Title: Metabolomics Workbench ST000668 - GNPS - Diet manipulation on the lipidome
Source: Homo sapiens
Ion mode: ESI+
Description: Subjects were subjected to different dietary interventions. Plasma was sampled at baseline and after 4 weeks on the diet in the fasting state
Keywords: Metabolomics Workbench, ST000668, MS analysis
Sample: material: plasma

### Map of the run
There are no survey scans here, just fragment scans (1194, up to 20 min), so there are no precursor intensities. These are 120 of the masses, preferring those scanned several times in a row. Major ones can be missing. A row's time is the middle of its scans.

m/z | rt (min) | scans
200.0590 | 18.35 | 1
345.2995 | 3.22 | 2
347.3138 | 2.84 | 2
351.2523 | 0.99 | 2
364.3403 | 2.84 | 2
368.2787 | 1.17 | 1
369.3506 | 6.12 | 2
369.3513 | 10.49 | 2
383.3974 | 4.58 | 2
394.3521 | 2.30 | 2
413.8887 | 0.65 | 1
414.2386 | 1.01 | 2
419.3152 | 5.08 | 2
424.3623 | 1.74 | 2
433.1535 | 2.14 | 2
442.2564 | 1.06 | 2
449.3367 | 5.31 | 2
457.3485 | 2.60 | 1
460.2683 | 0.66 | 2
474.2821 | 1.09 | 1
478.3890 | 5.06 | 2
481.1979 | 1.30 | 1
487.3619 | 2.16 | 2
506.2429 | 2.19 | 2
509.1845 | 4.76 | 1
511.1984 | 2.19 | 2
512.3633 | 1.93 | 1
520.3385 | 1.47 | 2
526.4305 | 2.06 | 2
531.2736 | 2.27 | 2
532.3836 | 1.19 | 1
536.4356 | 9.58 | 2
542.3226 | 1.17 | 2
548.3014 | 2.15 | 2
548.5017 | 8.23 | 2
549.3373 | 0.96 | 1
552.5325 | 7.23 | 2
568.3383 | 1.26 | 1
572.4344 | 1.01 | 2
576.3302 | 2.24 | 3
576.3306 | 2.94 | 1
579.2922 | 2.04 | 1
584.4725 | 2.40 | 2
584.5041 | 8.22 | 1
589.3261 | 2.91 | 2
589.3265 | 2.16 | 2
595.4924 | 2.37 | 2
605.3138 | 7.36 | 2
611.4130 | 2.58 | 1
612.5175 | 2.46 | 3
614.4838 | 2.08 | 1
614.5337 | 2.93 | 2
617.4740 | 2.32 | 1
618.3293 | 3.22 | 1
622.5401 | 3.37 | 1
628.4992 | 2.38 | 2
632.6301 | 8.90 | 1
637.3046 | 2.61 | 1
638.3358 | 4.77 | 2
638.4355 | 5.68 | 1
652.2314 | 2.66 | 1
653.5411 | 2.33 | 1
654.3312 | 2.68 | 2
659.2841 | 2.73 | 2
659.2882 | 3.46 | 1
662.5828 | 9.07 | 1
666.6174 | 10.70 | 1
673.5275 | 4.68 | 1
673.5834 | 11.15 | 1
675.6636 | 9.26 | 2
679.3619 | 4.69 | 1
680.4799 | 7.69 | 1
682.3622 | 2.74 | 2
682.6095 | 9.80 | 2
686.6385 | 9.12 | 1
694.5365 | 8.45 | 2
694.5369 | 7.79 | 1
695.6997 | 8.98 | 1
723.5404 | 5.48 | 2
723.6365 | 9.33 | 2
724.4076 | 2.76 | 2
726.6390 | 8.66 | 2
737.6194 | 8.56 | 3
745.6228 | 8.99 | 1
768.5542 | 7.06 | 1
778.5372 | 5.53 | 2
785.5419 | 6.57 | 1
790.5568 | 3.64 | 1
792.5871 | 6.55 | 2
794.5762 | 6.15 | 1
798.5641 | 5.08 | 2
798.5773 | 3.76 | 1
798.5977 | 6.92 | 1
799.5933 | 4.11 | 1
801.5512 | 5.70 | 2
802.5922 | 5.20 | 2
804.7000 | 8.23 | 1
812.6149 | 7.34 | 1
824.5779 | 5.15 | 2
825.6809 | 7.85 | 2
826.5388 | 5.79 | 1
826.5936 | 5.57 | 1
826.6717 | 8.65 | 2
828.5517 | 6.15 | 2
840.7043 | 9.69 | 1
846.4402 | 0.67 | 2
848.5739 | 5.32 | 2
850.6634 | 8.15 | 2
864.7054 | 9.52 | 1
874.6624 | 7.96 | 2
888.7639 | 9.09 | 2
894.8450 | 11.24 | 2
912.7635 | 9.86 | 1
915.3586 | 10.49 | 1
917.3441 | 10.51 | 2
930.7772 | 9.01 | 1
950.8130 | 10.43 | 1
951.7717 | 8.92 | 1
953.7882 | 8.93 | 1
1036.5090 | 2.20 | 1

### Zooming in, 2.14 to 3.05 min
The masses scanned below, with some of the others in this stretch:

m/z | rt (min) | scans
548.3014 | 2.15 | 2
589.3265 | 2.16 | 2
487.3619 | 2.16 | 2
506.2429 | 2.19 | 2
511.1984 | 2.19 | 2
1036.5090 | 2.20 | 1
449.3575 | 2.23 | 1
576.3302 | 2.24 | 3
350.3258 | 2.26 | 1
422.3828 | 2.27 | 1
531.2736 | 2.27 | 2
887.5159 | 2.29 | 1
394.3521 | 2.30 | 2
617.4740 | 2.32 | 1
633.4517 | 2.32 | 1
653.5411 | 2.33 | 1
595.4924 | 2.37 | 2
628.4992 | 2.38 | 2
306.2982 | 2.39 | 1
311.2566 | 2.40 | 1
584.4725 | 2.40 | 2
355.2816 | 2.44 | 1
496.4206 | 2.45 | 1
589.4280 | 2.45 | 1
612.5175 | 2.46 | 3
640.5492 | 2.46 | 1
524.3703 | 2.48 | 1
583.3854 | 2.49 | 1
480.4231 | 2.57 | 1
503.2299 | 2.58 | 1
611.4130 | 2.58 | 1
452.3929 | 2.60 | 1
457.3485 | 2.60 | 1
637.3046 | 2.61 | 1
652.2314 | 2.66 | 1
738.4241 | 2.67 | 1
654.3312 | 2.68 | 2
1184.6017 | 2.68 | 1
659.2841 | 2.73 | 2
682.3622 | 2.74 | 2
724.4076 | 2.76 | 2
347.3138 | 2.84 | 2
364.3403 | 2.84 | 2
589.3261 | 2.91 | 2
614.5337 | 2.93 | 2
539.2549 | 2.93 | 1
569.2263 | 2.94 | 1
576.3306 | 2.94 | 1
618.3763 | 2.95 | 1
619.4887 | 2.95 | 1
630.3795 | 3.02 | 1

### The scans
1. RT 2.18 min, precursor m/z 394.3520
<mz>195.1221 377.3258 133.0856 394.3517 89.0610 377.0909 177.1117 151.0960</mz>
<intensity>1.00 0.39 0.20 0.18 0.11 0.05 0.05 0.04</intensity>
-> Likely formula C21H44O5 ([M+NH4]+, ion C21H48NO5+). Confidence 0.95. Class: Organooxygen compounds.
Peak assignments: 195.1221: C8H19O5+; 377.3258: C21H45O5+ (NH3 lost); 394.3517: precursor
Possible structures for C21H44O5 [M+NH4]+ (probability): 0.26 2-[2-[2-(2-tridecoxyethoxy)ethoxy]ethoxy]ethanol, CCCCCCCCCCCCCOCCOCCOCCOCCO; 0.03 2-[2-[2-[2-(11-methyldodecoxy)ethoxy]ethoxy]ethoxy]ethanol, CC(C)CCCCCCCCCCOCCOCCOCCOCCO; 0.71 other

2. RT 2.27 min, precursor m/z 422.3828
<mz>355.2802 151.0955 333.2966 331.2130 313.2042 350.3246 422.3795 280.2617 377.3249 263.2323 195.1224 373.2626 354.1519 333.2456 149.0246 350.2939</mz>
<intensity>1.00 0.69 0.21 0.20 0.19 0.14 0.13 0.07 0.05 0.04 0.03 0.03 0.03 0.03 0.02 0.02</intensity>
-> Tentative composition C23H52NO5+. A better scan would help confirm this. Much of the strong signal is not assigned to this ion.

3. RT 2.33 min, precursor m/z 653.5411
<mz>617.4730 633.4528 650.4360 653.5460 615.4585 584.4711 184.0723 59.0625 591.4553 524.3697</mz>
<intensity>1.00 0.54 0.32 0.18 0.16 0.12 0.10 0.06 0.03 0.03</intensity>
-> Tentative composition C38H73N2O6+. This ion alone may not settle the call. Much of the strong signal is not assigned to this ion.

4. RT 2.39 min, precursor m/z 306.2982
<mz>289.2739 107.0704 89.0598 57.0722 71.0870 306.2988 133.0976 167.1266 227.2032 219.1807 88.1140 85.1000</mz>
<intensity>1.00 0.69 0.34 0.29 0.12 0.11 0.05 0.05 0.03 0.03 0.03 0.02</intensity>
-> Likely formula C17H36O3 ([M+NH4]+, ion C17H40NO3+). Confidence 0.94. Class: Organooxygen compounds.
Peak assignments: 107.0704: C4H11O3+; 289.2739: C17H37O3+ (NH3 lost); 306.2988: precursor
Possible structures for C17H36O3 [M+NH4]+ (probability): 0.44 2-(2-tridecoxyethoxy)ethanol, CCCCCCCCCCCCCOCCOCCO; 0.03 2-[2-(11-methyldodecoxy)ethoxy]ethanol, CC(C)CCCCCCCCCCOCCOCCO; 0.53 other

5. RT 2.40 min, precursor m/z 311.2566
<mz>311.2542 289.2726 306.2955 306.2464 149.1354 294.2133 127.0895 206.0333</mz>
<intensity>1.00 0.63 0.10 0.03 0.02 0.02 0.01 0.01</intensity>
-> Composition C17H36NaO3+; not identified further. This ion alone may not settle the call.

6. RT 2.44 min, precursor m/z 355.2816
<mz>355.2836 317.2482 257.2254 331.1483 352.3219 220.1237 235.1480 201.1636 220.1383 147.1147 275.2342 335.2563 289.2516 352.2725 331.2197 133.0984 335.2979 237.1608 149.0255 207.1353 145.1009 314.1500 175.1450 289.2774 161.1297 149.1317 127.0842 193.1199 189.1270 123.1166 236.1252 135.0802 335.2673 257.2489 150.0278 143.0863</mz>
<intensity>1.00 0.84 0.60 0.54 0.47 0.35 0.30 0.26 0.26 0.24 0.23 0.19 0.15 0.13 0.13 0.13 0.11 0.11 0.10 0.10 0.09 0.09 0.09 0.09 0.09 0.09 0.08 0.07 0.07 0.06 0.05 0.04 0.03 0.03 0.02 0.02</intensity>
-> Fragments with one fitting formula: 149.1317 C11H17+, 145.1009 C11H13+, 123.1166 C9H15+.

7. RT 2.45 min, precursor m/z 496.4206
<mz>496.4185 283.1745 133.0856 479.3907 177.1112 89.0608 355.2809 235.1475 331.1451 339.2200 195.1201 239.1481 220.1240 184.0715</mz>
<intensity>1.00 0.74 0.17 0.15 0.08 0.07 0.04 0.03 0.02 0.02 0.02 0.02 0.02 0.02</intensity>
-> Likely formula C26H54O7 ([M+NH4]+, ion C26H58NO7+). Confidence 0.98. Class: Organooxygen compounds.
Peak assignments: 283.1745: C12H27O7+; 479.3907: C26H55O7+ (NH3 lost); 496.4185: precursor

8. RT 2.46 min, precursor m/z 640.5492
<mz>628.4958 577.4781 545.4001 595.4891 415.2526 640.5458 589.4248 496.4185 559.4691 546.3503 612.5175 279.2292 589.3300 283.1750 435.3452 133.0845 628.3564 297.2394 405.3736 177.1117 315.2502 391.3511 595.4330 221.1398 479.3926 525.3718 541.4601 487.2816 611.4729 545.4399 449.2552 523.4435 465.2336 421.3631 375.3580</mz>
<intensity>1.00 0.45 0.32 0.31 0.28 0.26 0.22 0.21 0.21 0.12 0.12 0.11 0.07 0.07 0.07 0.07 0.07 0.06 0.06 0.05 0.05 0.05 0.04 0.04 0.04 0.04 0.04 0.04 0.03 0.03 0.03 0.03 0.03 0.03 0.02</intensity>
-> Mass differences fit C2H4 to 612.5175, C2H7N to 595.4891.

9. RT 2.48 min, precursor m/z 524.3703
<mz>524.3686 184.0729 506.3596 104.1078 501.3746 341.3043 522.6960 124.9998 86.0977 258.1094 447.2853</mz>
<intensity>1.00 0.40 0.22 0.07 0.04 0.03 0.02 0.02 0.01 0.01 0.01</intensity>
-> lysophosphatidylcholine; LPC 18:0; C26H54NO7P; [M+H]+.
Peak assignments: 104.1078: C5H14NO+; 124.9998: C2H6O4P+; 184.0729: C5H15NO4P+; 341.3043: C21H41O3+; 506.3596: C26H53NO6P+ (H2O lost); 524.3686: precursor

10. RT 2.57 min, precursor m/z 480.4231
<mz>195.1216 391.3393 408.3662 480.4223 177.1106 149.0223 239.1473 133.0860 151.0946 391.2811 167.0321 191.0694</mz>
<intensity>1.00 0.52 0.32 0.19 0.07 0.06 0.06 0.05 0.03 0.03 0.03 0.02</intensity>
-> Tentative composition C26H58NO6+. Confidence 0.68.
Peak assignments: 195.1216: C8H19O5+; 239.1473: C10H23O6+; 391.3393: C22H47O5+ (C4H11NO lost); 480.4223: precursor
Possible structures for C26H54O6 [M+NH4]+ (probability): 0.30 2-[2-[2-[2-(2-hexadecoxyethoxy)ethoxy]ethoxy]ethoxy]ethanol, CCCCCCCCCCCCCCCCOCCOCCOCCOCCOCCO; 0.70 other

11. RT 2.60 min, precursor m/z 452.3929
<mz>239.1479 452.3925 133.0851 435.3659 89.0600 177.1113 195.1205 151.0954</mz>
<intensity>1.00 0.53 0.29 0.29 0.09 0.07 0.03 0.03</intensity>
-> Likely formula C24H50O6 ([M+NH4]+, ion C24H54NO6+). Confidence 0.98. Class: Organooxygen compounds.
Peak assignments: 239.1479: C10H23O6+; 435.3659: C24H51O6+ (NH3 lost); 452.3925: precursor
Possible structures for C24H50O6 [M+NH4]+ (probability): 0.43 CCCCCCCCCCCCCCOCCOCCOCCOCCOCCO; 0.05 CCCCCCCCCCCCC(C)OCCOCCOCCOCCOCCO (in silico); 0.52 other

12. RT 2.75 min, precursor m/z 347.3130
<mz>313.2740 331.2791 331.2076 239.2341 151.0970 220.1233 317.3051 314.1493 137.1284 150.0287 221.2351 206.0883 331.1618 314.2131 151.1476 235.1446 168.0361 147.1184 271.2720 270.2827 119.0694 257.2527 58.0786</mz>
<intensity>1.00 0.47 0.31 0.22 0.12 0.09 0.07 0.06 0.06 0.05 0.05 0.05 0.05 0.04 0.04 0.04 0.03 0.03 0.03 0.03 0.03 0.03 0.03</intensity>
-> Tentative composition C20H43O4+. This ion alone may not settle the call. Confidence 0.52.
Peak assignments: 151.0970: C6H15O4+; 151.1476: C11H19+; 313.2740: C19H37O3+; 317.3051: C19H41O3+ (CH2O lost)

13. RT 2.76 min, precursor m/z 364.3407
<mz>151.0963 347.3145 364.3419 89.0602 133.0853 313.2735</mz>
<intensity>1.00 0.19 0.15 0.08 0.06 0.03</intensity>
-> Likely 2-[2-(2-tetradecoxyethoxy)ethoxy]ethanol, CCCCCCCCCCCCCCOCCOCCOCCO or a close isomer (C20H42O4, [M+NH4]+). Confidence 0.72. Class: Organooxygen compounds.
Peak assignments: 151.0963: C6H15O4+; 347.3145: C20H43O4+ (NH3 lost); 364.3419: precursor

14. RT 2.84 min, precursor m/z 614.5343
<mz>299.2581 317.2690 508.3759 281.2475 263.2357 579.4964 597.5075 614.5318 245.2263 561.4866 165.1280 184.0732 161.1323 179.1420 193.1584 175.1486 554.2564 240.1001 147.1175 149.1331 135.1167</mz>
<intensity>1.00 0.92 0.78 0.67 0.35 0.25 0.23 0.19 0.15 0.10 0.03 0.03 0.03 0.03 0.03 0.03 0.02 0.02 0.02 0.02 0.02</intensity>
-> Composition C36H72NO6+; not identified further. Confidence 0.95.
Peak assignments: 245.2263: C18H29+; 263.2357: C18H31O+; 281.2475: C18H33O2+; 299.2581: C18H35O3+; 317.2690: C18H37O4+; 561.4866: C36H65O4+ (2 H2O + NH3 lost); 579.4964: C36H67O5+ (H2O + NH3 lost); 597.5075: C36H69O6+ (NH3 lost); 614.5318: precursor

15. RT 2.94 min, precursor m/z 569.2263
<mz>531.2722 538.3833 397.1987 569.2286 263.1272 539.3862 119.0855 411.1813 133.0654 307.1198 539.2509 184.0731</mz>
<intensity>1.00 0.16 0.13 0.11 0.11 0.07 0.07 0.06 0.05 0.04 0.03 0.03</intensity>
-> Tentative composition C33H38KO6+. This ion alone may not settle the call. Much of the strong signal is not assigned to this ion.

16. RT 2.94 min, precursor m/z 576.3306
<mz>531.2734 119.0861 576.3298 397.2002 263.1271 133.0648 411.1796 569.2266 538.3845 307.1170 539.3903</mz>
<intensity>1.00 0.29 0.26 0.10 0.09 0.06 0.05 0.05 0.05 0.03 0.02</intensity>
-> Mass differences fit C2H7N to 531.2734. Fragments with one fitting formula: 119.0861 C9H11+. Ranked ion formulas (unconfirmed): C35H46NO6+ 0.15; C28H51NO9P+ 0.15.

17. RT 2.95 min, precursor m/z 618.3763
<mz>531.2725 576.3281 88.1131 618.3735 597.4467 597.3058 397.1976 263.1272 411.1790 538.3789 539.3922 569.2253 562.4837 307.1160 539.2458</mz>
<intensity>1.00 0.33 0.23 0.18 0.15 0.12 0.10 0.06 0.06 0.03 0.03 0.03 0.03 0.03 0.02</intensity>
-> Mass differences fit C3H6 to 576.3281. Fragments with one fitting formula: 88.1131 C5H14N+. Ranked ion formulas (unconfirmed): C31H57NO9P+ 0.16.

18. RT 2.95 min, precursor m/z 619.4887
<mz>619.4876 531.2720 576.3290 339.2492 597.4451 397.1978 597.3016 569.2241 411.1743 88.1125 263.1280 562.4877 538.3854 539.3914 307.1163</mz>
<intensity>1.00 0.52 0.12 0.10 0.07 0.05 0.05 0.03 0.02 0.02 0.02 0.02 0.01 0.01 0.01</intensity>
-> Tentative composition C36H68NaO6+. This ion alone may not settle the call.

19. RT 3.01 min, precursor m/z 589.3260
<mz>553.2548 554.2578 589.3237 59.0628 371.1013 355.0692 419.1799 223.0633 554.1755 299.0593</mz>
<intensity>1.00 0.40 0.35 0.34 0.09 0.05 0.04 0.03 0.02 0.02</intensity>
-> Tentative composition C35H45N2O6+. This ion alone may not settle the call. Much of the strong signal is not assigned to this ion.

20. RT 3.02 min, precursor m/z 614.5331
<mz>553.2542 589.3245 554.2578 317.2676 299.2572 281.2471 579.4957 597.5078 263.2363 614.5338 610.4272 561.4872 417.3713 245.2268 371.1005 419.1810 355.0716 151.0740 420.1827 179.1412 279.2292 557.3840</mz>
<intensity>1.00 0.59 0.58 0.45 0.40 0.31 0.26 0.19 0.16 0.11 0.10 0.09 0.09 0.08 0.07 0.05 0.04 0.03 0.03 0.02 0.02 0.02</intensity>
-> Tentative composition C36H72NO6+. A better scan would help confirm this. Much of the strong signal is not assigned to this ion.

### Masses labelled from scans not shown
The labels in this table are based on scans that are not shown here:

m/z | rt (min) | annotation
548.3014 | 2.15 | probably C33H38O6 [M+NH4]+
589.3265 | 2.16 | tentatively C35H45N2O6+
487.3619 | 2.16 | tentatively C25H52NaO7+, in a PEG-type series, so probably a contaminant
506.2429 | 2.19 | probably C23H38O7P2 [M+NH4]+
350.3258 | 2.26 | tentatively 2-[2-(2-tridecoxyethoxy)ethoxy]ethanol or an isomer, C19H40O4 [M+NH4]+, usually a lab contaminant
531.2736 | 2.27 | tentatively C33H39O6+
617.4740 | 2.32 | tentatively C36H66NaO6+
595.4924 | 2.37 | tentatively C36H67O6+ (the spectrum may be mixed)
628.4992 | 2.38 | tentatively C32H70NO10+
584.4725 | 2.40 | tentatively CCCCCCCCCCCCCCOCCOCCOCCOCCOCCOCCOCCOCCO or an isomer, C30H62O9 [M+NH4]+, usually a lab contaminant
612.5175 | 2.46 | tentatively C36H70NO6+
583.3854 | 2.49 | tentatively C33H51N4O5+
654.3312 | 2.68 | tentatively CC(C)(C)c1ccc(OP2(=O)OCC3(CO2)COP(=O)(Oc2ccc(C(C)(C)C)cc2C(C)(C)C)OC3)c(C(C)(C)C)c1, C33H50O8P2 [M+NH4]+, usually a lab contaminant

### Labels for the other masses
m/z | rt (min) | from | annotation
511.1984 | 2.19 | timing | probably [M+Na]+ of the molecule that gives 506.2429 (C23H38O7P2)
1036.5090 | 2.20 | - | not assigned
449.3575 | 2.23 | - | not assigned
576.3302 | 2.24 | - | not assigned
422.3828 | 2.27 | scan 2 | tentatively C23H52NO5+ (the spectrum may be mixed)
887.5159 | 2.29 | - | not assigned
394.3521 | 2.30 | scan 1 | probably C21H44O5 [M+NH4]+
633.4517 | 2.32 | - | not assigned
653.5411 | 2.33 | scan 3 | tentatively C38H73N2O6+ (the spectrum may be mixed)
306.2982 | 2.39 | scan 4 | probably C17H36O3 [M+NH4]+
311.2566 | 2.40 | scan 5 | probably C17H36NaO3+
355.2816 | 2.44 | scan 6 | not assigned
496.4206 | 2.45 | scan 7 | probably C26H54O7 [M+NH4]+
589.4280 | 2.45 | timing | probably [M+Na]+ of the molecule that gives 584.4725 (tentatively CCCCCCCCCCCCCCOCCOCCOCCOCCOCCOCCOCCOCCO or an isomer), usually a lab contaminant
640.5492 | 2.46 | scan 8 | not assigned
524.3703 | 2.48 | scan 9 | LPC 18:0, C26H54NO7P [M+H]+
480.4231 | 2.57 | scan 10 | tentatively C26H58NO6+
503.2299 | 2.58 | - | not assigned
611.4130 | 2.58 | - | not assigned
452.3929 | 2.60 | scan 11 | probably C24H50O6 [M+NH4]+
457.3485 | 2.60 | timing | probably [M+Na]+ of the molecule that gives 452.3929 (C24H50O6)
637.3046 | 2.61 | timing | probably [M+H]+ of the molecule that gives 654.3312 (C33H50O8P2), usually a lab contaminant
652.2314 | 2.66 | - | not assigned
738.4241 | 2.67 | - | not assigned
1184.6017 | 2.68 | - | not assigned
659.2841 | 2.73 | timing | probably [M+Na]+ of the molecule that gives 654.3312 (C33H50O8P2), usually a lab contaminant
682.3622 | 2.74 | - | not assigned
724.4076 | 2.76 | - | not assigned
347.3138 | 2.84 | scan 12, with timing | probably [M+H]+ of the molecule that gives 364.3403 (likely 2-[2-(2-tetradecoxyethoxy)ethoxy]ethanol or an isomer), usually a lab contaminant
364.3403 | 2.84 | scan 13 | likely 2-[2-(2-tetradecoxyethoxy)ethoxy]ethanol or an isomer, C20H42O4 [M+NH4]+, usually a lab contaminant
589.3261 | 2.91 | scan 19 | tentatively C35H45N2O6+ (the spectrum may be mixed)
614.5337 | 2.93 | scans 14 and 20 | C36H72NO6+
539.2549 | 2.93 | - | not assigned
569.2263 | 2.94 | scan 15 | tentatively C33H38KO6+ (the spectrum may be mixed)
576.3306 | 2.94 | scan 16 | not assigned
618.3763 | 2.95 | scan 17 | not assigned
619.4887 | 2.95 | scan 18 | tentatively C36H68NaO6+
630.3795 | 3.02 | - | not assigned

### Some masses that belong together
- At 2.19 min, 2 masses probably come from one molecule, C23H38O7P2: 506.2429 [M+NH4]+ and 511.1984 [M+Na]+.
- At 2.40 min, 2 masses probably come from one molecule, tentatively CCCCCCCCCCCCCCOCCOCCOCCOCCOCCOCCOCCOCCO or an isomer (C30H62O9), usually a lab contaminant: 584.4725 [M+NH4]+ and 589.4280 [M+Na]+.
- At 2.60 min, 2 masses probably come from one molecule, C24H50O6: 452.3929 [M+NH4]+ and 457.3485 [M+Na]+.
- At 2.68 min, 3 masses probably come from one molecule, tentatively CC(C)(C)c1ccc(OP2(=O)OCC3(CO2)COP(=O)(Oc2ccc(C(C)(C)C)cc2C(C)(C)C)OC3)c(C(C)(C)C)c1 (C33H50O8P2), usually a lab contaminant: 654.3312 [M+NH4]+, 637.3046 [M+H]+ and 659.2841 [M+Na]+.
- At 2.84 min, 2 masses probably come from one molecule, likely 2-[2-(2-tetradecoxyethoxy)ethoxy]ethanol or an isomer (C20H42O4), usually a lab contaminant: 364.3403 [M+NH4]+ and 347.3138 [M+H]+.